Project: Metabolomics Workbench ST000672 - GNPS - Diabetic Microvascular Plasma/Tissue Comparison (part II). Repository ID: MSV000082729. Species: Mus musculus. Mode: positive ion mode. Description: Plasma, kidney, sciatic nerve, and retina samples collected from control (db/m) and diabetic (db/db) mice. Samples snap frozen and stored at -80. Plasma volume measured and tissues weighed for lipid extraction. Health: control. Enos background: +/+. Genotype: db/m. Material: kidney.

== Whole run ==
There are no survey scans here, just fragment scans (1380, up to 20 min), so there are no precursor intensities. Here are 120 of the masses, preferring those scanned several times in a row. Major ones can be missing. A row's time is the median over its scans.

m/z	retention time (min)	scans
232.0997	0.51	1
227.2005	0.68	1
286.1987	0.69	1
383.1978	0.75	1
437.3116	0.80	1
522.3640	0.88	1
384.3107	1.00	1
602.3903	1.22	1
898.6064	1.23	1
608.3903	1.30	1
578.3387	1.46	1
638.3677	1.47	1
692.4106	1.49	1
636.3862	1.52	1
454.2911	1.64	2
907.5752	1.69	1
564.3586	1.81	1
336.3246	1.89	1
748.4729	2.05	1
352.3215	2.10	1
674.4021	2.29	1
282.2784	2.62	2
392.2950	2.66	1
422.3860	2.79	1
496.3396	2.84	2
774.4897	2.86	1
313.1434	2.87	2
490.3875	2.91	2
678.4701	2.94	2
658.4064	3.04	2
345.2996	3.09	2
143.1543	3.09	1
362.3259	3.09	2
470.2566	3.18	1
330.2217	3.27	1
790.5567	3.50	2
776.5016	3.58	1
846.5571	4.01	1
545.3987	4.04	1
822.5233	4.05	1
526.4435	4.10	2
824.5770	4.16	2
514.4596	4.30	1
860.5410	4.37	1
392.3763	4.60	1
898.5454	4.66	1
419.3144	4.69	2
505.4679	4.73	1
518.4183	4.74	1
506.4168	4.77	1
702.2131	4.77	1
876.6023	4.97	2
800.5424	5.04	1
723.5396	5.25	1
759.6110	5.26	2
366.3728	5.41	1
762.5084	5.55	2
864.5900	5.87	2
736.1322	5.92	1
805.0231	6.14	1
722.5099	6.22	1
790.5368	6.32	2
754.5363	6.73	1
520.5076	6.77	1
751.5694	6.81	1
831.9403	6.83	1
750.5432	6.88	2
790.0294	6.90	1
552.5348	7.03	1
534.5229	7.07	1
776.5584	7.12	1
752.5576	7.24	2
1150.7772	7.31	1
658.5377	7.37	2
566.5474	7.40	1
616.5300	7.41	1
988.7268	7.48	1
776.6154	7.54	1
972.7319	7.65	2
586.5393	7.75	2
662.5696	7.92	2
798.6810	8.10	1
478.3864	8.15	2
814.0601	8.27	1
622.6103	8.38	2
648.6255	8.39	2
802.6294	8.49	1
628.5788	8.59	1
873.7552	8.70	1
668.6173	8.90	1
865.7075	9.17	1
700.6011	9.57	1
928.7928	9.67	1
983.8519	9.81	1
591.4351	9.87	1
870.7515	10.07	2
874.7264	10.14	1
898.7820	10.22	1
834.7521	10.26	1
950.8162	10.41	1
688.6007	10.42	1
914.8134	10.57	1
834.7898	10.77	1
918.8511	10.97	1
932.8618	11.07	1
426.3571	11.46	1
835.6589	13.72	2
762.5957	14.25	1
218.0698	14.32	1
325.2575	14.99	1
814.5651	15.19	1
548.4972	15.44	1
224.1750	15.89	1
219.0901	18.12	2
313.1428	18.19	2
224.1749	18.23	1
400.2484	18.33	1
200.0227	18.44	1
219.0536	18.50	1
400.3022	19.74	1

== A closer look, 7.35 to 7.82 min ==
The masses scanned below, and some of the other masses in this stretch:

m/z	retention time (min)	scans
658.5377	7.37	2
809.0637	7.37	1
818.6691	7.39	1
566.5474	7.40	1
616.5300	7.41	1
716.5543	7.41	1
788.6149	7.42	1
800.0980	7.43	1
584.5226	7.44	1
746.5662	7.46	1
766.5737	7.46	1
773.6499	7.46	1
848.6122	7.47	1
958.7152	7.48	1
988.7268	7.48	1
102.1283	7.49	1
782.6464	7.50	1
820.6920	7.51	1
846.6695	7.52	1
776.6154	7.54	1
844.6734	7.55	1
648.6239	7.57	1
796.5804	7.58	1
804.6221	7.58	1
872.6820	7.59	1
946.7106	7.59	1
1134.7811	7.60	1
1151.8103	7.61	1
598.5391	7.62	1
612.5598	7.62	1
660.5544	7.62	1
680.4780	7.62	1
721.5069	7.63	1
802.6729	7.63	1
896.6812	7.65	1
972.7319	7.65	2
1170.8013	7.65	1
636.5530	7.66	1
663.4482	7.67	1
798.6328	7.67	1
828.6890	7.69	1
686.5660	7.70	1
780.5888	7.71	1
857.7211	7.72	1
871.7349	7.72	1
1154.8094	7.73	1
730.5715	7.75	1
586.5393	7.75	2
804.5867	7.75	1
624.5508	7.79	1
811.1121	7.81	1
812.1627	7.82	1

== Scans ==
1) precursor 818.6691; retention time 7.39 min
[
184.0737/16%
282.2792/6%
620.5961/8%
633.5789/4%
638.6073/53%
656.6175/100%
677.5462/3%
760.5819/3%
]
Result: C46H92NO10+; most likely C46H91NO10 as [M+H]+. No structure assigned. Estimated probability 1.00. Class: Sphingolipids.
Annotated peaks: m/z 282.2792 C18H36NO+ | m/z 620.5961 C40H78NO3+ | m/z 638.6073 C40H80NO4+ | m/z 656.6175 C40H82NO5+

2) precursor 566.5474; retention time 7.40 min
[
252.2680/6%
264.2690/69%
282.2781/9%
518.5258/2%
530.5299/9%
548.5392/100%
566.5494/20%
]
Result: The fragments point to ceramide: Cer 18:1;O2/18:0, C36H71NO3, [M+H]+.
Annotated peaks: m/z 252.2680 C17H34N+ | m/z 264.2690 C18H34N+ | m/z 282.2781 C18H36NO+ | m/z 530.5299 C36H68NO+ (2 H2O lost) | m/z 548.5392 C36H70NO2+ (H2O lost) | m/z 566.5494 C36H72NO3+ precursor

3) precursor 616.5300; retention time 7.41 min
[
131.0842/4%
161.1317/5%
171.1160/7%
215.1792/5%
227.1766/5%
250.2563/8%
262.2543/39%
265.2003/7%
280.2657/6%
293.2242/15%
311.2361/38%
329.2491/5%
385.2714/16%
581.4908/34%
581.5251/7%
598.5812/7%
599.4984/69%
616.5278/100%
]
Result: Composition C39H70NO4+; not identified further.

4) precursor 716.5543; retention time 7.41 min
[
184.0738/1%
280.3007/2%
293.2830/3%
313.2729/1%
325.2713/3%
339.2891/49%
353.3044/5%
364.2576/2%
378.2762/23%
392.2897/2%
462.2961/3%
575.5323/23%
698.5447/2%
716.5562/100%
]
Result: C40H79NO7P+; most likely C40H78NO7P as [M+H]+. No structure assigned. Estimated probability 1.00. Class: Glycerophospholipids.
Annotated peaks: m/z 293.2830 C20H37O+ | m/z 339.2891 C21H39O3+ | m/z 353.3044 C22H41O3+ | m/z 378.2762 C19H41NO4P+ | m/z 462.2961 C23H45NO6P+ | m/z 716.5562 C40H79NO7P+ precursor

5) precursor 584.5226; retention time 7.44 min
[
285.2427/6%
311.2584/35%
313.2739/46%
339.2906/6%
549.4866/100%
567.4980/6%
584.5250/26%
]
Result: Fragments are those of a diacylglycerol. Mass fits DG 16:0_16:1, C35H66O5, as [M+NH4]+.
Annotated peaks: m/z 285.2427 C17H33O3+ | m/z 311.2584 C19H35O3+ | m/z 313.2739 C19H37O3+ | m/z 339.2906 C21H39O3+ | m/z 549.4866 C35H65O4+ (H2O + NH3 lost) | m/z 567.4980 C35H67O5+ (NH3 lost) | m/z 584.5250 C35H70NO5+ precursor

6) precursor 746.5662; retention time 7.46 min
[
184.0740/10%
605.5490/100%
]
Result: Composition C41H81NO8P+; not identified further. Estimated probability 1.00. Class: Glycerophospholipids.
Annotated peaks: m/z 605.5490 C39H73O4+

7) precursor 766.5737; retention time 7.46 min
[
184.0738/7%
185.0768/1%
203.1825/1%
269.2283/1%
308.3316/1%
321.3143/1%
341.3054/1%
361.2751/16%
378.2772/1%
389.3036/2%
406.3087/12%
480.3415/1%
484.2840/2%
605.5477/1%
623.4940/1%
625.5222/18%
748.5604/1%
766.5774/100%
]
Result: Tentative composition C44H81NO7P+. Estimated probability 0.85. Class: Glycerophospholipids.
Annotated peaks: m/z 308.3316 C21H42N+ | m/z 321.3143 C22H41O+ | m/z 361.2751 C23H37O3+ | m/z 389.3036 C25H41O3+ | m/z 484.2840 C25H43NO6P+ | m/z 605.5477 C39H73O4+ | m/z 625.5222 C41H69O4+ | m/z 766.5774 C44H81NO7P+ precursor

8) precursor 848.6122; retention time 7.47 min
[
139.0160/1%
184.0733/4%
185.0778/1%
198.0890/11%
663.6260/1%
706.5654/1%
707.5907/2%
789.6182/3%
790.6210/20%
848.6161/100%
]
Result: Tentative composition C49H87NO8P+. Estimated probability 0.64.
Annotated peaks: m/z 198.0890 C6H17NO4P+ | m/z 789.6182 C48H86O6P+ (CHNO2 lost) | m/z 848.6161 C49H87NO8P+ precursor

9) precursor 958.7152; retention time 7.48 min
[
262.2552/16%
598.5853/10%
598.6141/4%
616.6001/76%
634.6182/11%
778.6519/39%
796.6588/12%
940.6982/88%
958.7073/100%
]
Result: Losses from the precursor: C6H12O6 to 778.6519. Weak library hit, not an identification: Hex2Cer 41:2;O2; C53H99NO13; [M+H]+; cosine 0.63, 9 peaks.

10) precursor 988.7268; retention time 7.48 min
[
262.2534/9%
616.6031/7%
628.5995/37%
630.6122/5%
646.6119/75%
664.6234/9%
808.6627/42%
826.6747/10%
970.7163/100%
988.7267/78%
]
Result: A weak lead: Hex2Cer 42:2;O3, C54H101NO14, [M+H]+. Estimated probability 0.63.
Annotated peaks: m/z 262.2534 C18H32N+ | m/z 616.6031 C41H78NO2+ | m/z 646.6119 C42H80NO3+ | m/z 664.6234 C42H82NO4+ | m/z 826.6747 C48H92NO9+ | m/z 970.7163 C54H100NO13+ (H2O lost) | m/z 988.7267 C54H102NO14+ precursor

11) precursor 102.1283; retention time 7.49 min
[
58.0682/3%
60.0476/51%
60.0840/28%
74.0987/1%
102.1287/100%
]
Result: Tentative composition C6H16N+.

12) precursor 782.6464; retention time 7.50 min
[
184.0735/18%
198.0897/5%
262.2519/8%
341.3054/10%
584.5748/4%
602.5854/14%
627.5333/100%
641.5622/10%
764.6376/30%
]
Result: Composition C46H88NO8+; not identified further.

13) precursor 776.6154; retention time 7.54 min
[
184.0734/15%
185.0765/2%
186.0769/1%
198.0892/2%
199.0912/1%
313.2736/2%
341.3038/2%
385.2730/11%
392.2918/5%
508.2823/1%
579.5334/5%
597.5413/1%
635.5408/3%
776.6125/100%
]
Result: PC 35:0, C43H86NO8P, [M+H]+; phosphatidylcholine by its class-specific fragments.
Annotated peaks: m/z 198.0892 C6H17NO4P+ | m/z 313.2736 C19H37O3+ | m/z 341.3038 C21H41O3+ | m/z 392.2918 C20H43NO4P+ | m/z 579.5334 C37H71O4+ | m/z 635.5408 C36H76O6P+ | m/z 776.6125 C43H87NO8P+ precursor

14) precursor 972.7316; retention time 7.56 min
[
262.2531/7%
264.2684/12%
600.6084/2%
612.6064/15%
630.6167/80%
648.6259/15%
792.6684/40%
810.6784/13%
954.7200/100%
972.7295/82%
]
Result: A weak lead: Hex2Cer 42:2;O2, C54H101NO13, [M+H]+. Estimated probability 0.57.
Annotated peaks: m/z 262.2531 C18H32N+ | m/z 264.2684 C18H34N+ | m/z 612.6064 C42H78NO+ | m/z 630.6167 C42H80NO2+ | m/z 648.6259 C42H82NO3+ | m/z 810.6784 C48H92NO8+ | m/z 954.7200 C54H100NO12+ (H2O lost) | m/z 972.7295 C54H102NO13+ precursor

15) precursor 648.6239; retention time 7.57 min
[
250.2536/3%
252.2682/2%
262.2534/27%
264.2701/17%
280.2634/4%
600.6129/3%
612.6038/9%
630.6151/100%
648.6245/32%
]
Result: Cer 42:2;O2, C42H81NO3, [M+H]+ (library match). (ceramide).
Annotated peaks: m/z 252.2682 C17H34N+ | m/z 264.2701 C18H34N+ | m/z 648.6245 C42H82NO3+ precursor

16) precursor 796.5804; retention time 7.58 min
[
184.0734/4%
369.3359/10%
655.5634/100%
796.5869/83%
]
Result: Composition C45H83NO8P+; not identified further. Estimated probability 1.00. Class: Glycerophospholipids.
Annotated peaks: m/z 369.3359 C23H45O3+ | m/z 655.5634 C43H75O4+ | m/z 796.5869 C45H83NO8P+ precursor

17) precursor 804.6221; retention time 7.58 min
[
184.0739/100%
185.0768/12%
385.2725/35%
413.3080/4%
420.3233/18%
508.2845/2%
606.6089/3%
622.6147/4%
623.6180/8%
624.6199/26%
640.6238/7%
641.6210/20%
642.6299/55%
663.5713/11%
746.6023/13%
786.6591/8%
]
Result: Composition C46H88NNaO6P+; not identified further. Another ion of the same compound would help confirm this. Estimated probability 0.94.
Annotated peaks: m/z 746.6023 C46H83O5P+•

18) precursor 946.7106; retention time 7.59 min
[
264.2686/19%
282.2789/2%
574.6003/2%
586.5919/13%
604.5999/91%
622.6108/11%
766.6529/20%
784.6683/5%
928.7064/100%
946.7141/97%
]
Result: C52H100NO13+; most likely C52H99NO13 as [M+H]+. No structure assigned. Estimated probability 1.00. Class: Sphingolipids.
Annotated peaks: m/z 264.2686 C18H34N+ | m/z 586.5919 C40H76NO+ | m/z 604.5999 C40H78NO2+ | m/z 622.6108 C40H80NO3+ | m/z 766.6529 C46H88NO7+ | m/z 784.6683 C46H90NO8+ | m/z 928.7064 C52H98NO12+ (H2O lost) | m/z 946.7141 C52H100NO13+ precursor

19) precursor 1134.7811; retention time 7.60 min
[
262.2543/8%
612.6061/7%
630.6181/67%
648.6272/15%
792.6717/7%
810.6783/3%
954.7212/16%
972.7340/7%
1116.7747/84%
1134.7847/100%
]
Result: C60H112NO18+; most likely C60H111NO18 as [M+H]+. No structure assigned. Estimated probability 0.98. Class: Sphingolipids.
Structure candidates for C60H111NO18 [M+H]+, most likely first: CCCCCCCCCC=CCCC=CC(O)C(COC1OC(CO)C(OC2OC(CO)C(OC3OC(CO)C(O)C(O)C3O)C(O)C2O)C(O)C1O)NC(=O)CCCCCCCCCCCCCCCCCCCCCCC 0.13 | CCCCCCCCCCCCCCCCCCCCCCCCCCCCCC=CCCC=CC(O)C(COC1OC(CO)C(OC2OC(CO)C(OC3OC(CO)C(O)C(O)C3O)C(O)C2O)C(O)C1O)NC(=O)CCC 0.09 | CCCC=CCCC=CC(O)C(COC1OC(CO)C(OC2OC(CO)C(OC3OC(CO)C(O)C(O)C3O)C(O)C2O)C(O)C1O)NC(=O)CCCCCCCCCCCCCCCCCCCCCCCCCCCCC 0.05 | iGb3Cer d18:1/24:1, CCCCCCCCC=CCCCCCCCCCCCCCC(=O)NC(COC1OC(CO)C(OC2OC(CO)C(O)C(OC3OC(CO)C(O)C(O)C3O)C2O)C(O)C1O)C(O)C=CCCCCCCCCCCCCC 0.04 | CCCCCCCCCCCCCCCCCCCCCCCCCCCCC=CCCC=CC(O)C(COC1OC(CO)C(OC2OC(CO)C(OC3OC(CO)C(O)C(O)C3O)C(O)C2O)C(O)C1O)NC(=O)CCCC 0.04 | not listed 0.65
Annotated peaks: m/z 262.2543 C18H32N+ | m/z 630.6181 C42H80NO2+ | m/z 648.6272 C42H82NO3+ | m/z 792.6717 C48H90NO7+ | m/z 954.7212 C54H100NO12+ | m/z 972.7340 C54H102NO13+ | m/z 1116.7747 C60H110NO17+ (H2O lost) | m/z 1134.7847 C60H112NO18+ precursor

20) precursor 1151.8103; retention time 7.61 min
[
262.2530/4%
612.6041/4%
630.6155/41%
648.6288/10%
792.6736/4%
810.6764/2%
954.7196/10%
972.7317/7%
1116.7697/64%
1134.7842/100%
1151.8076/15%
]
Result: Appears at about the same time as scan 19, and together they fit one molecule, C60H111NO18, as [M+H]+ there and [M+NH4]+ here. That would make the ion C60H115N2O18+.
Structure candidates for C60H111NO18 [M+NH4]+, most likely first: CCCCCCCCC=CCCCCCCCCCCCCCC(=O)NC(COC1OC(CO)C(OC2OC(CO)C(OC3OC(CO)C(O)C(O)C3O)C(O)C2O)C(O)C1O)C(O)C=CCCCCCCCCCCCCC 0.11 | iGb3Cer d18:1/24:1, CCCCCCCCC=CCCCCCCCCCCCCCC(=O)NC(COC1OC(CO)C(OC2OC(CO)C(O)C(OC3OC(CO)C(O)C(O)C3O)C2O)C(O)C1O)C(O)C=CCCCCCCCCCCCCC 0.05 | CCCCCCCCCC=CC(O)C(COC1OC(CO)C(OC2OC(CO)C(OC3OC(CO)C(O)C(O)C3O)C(O)C2O)C(O)C1O)NC(=O)CCCCCCCCCCCCCCCC=CCCCCCCCCCC 0.05 | CCCCCCCC=CC(O)C(COC1OC(CO)C(OC2OC(CO)C(OC3OC(CO)C(O)C(O)C3O)C(O)C2O)C(O)C1O)NC(=O)CCCCCCCCCCCCCCCCCC=CCCCCCCCCCC 0.05 | CCCCCC=CC(O)C(COC1OC(CO)C(OC2OC(CO)C(OC3OC(CO)C(O)C(O)C3O)C(O)C2O)C(O)C1O)NC(=O)CCCCCCCCCCCCCCCCCCCC=CCCCCCCCCCC 0.04 | not listed 0.70
Annotated peaks: m/z 648.6288 C42H82NO3+ | m/z 792.6736 C48H90NO7+ | m/z 972.7317 C54H102NO13+ | m/z 1134.7842 C60H112NO18+ (NH3 lost) | m/z 1151.8076 C60H115N2O18+ precursor

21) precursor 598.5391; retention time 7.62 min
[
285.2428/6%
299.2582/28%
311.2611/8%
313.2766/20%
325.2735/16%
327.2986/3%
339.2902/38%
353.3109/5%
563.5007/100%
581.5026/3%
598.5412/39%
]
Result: Composition C36H72NO5+; not identified further. Estimated probability 1.00. Class: Glycerolipids.
Annotated peaks: m/z 285.2428 C17H33O3+ | m/z 299.2582 C18H35O3+ | m/z 313.2766 C22H35N+• | m/z 325.2735 C20H37O3+ | m/z 339.2902 C21H39O3+ | m/z 598.5412 C36H72NO5+ precursor

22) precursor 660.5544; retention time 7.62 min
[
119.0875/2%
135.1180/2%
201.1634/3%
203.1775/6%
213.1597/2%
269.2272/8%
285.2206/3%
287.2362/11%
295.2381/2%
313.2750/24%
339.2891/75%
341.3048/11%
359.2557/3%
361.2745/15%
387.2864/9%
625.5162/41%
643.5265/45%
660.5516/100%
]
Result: Formula only (level 4): C39H75NO5, [M+Na]+.
Annotated peaks: m/z 269.2272 C20H29+ | m/z 313.2750 C19H37O3+ | m/z 341.3048 C21H41O3+ | m/z 359.2557 C21H36NaO3+ | m/z 361.2745 C23H37O3+ | m/z 387.2864 C23H40NaO3+ | m/z 643.5265 C39H72NaO5+ (NH3 lost) | m/z 660.5516 C39H75NNaO5+ precursor

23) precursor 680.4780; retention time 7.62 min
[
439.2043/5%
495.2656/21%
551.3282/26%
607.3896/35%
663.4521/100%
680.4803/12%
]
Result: Likely Tris(2,4-di-tert-butylphenyl)phosphate, CC(C)(C)c1ccc(OP(=O)(Oc2ccc(C(C)(C)C)cc2C(C)(C)C)Oc2ccc(C(C)(C)C)cc2C(C)(C)C)c(C(C)(C)C)c1 or a close isomer (C42H63O4P, [M+NH4]+). Estimated probability 0.78. Class: Organic phosphoric acids and derivatives.
Structure candidates for C42H63O4P [M+NH4]+, most likely first: Tris(2,4-di-tert-butylphenyl)phosphate, CC(C)(C)c1ccc(OP(=O)(Oc2ccc(C(C)(C)C)cc2C(C)(C)C)Oc2ccc(C(C)(C)C)cc2C(C)(C)C)c(C(C)(C)C)c1 0.37 | tris(3,5-ditert-butylphenyl) phosphate, CC(C)(C)c1cc(OP(=O)(Oc2cc(C(C)(C)C)cc(C(C)(C)C)c2)Oc2cc(C(C)(C)C)cc(C(C)(C)C)c2)cc(C(C)(C)C)c1 0.04 | not listed 0.59
Annotated peaks: m/z 439.2043 C26H32O4P+ | m/z 495.2656 C30H40O4P+ | m/z 551.3282 C34H48O4P+ | m/z 607.3896 C38H56O4P+ (C4H11N lost) | m/z 663.4521 C42H64O4P+ (NH3 lost) | m/z 680.4803 C42H67NO4P+ precursor

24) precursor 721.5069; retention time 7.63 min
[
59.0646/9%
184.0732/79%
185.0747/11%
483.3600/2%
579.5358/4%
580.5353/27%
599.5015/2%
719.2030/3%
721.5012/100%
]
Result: Tentative composition C44H70N2O4P+. Another ion of the same compound would help confirm this. Estimated probability 0.83.

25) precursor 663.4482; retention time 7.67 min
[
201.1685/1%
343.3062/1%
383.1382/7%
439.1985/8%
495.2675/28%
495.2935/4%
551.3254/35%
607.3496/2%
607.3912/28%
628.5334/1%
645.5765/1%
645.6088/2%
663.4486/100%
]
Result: Elutes with scan 23, and together they fit one molecule, C42H63O4P, as [M+NH4]+ there and [M+H]+ here. Putatively Tris(2,4-di-tert-butylphenyl)phosphate (C42H63O4P, [M+H]+): CC(C)(C)c1ccc(OP(=O)(Oc2ccc(C(C)(C)C)cc2C(C)(C)C)Oc2ccc(C(C)(C)C)cc2C(C)(C)C)c(C(C)(C)C)c1. (Organic phosphoric acids and derivatives).
Annotated peaks: m/z 495.2675 C30H40O4P+ | m/z 607.3912 C38H56O4P+ (C4H8 lost) | m/z 663.4486 C42H64O4P+ precursor

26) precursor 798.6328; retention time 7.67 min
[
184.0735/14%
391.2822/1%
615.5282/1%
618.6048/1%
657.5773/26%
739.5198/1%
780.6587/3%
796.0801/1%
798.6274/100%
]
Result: Lipid: PC O-38:3 (C46H88NO7P, [M+H]+).

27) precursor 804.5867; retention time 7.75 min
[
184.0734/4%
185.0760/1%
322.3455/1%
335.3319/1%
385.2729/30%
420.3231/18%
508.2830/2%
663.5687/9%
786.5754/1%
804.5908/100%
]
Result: Composition C47H83NO7P+; not identified further. Estimated probability 0.95. Class: Glycerophospholipids.
Annotated peaks: m/z 335.3319 C23H43O+ | m/z 420.3231 C22H47NO4P+ | m/z 508.2830 C27H43NO6P+ | m/z 804.5908 C47H83NO7P+ precursor

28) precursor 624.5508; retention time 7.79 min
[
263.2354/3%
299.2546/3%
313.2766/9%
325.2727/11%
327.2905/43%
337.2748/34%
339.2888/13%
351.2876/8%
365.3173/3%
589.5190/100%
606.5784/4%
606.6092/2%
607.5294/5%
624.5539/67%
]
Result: Lipid: DG 35:2 (C38H70O5, [M+NH4]+).
Annotated peaks: m/z 325.2727 C20H37O3+ | m/z 327.2905 C20H39O3+ | m/z 337.2748 C21H37O3+ | m/z 339.2888 C21H39O3+ | m/z 589.5190 C38H69O4+ (H2O + NH3 lost) | m/z 607.5294 C38H71O5+ (NH3 lost) | m/z 624.5539 C38H74NO5+ precursor

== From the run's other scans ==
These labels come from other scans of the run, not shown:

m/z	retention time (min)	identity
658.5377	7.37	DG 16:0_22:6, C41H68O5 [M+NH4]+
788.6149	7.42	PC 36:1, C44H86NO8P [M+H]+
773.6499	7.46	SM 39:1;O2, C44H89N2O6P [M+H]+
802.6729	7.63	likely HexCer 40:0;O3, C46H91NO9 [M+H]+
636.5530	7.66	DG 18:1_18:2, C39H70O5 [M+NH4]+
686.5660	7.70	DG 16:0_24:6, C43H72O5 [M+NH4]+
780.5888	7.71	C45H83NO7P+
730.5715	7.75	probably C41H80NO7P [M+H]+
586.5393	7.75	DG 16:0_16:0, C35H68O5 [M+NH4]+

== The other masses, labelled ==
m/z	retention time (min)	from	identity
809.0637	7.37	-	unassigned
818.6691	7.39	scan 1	probably C46H91NO10 [M+H]+
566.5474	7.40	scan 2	Cer 18:1;O2/18:0, C36H71NO3 [M+H]+
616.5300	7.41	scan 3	probably C39H70NO4+
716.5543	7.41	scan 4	probably C40H78NO7P [M+H]+
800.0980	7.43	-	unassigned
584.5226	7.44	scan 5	DG 16:0_16:1, C35H66O5 [M+NH4]+
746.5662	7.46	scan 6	C41H81NO8P+
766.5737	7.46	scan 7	tentatively C44H81NO7P+
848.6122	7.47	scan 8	tentatively C49H87NO8P+
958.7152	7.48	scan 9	unassigned
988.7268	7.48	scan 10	tentatively Hex2Cer 42:2;O3, C54H101NO14 [M+H]+
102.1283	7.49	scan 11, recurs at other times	tentatively C6H16N+ (perhaps background, or a peak's tail)
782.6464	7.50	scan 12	probably C46H88NO8+
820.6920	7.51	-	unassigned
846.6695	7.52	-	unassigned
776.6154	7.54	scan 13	PC 35:0, C43H86NO8P [M+H]+
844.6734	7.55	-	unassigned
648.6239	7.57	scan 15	putatively Cer 42:2;O2, C42H81NO3 [M+H]+
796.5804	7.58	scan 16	C45H83NO8P+
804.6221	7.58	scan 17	probably C46H88NNaO6P+
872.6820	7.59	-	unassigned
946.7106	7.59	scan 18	probably C52H99NO13 [M+H]+
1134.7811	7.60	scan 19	probably C60H111NO18 [M+H]+
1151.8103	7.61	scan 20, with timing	probably [M+NH4]+ of the molecule that gives 1134.7811 (C60H111NO18)
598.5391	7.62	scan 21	C36H72NO5+
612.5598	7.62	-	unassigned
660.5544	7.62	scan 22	probably C39H75NO5 [M+Na]+
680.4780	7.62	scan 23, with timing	probably [M+NH4]+ of the molecule that gives 663.4482 (putatively Tris(2,4-di-tert-butylphenyl)phosphate), usually a lab contaminant
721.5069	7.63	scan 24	tentatively C44H70N2O4P+
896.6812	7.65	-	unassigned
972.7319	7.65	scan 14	tentatively Hex2Cer 42:2;O2, C54H101NO13 [M+H]+
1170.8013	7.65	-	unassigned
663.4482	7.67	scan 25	putatively Tris(2,4-di-tert-butylphenyl)phosphate, C42H63O4P [M+H]+, usually a lab contaminant
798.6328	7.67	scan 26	PC O-38:3, C46H88NO7P [M+H]+
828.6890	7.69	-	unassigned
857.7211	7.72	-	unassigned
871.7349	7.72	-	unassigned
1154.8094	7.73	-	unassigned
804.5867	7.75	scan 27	C47H83NO7P+
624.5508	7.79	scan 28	DG 35:2, C38H70O5 [M+NH4]+
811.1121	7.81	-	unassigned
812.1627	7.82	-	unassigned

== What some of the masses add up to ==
- At 7.60 min, 2 masses probably come from one molecule, C60H111NO18: 1134.7811 [M+H]+ and 1151.8103 [M+NH4]+.
- At 7.67 min, 2 masses probably come from one molecule, putatively Tris(2,4-di-tert-butylphenyl)phosphate (C42H63O4P), usually a lab contaminant: 663.4482 [M+H]+ and 680.4780 [M+NH4]+.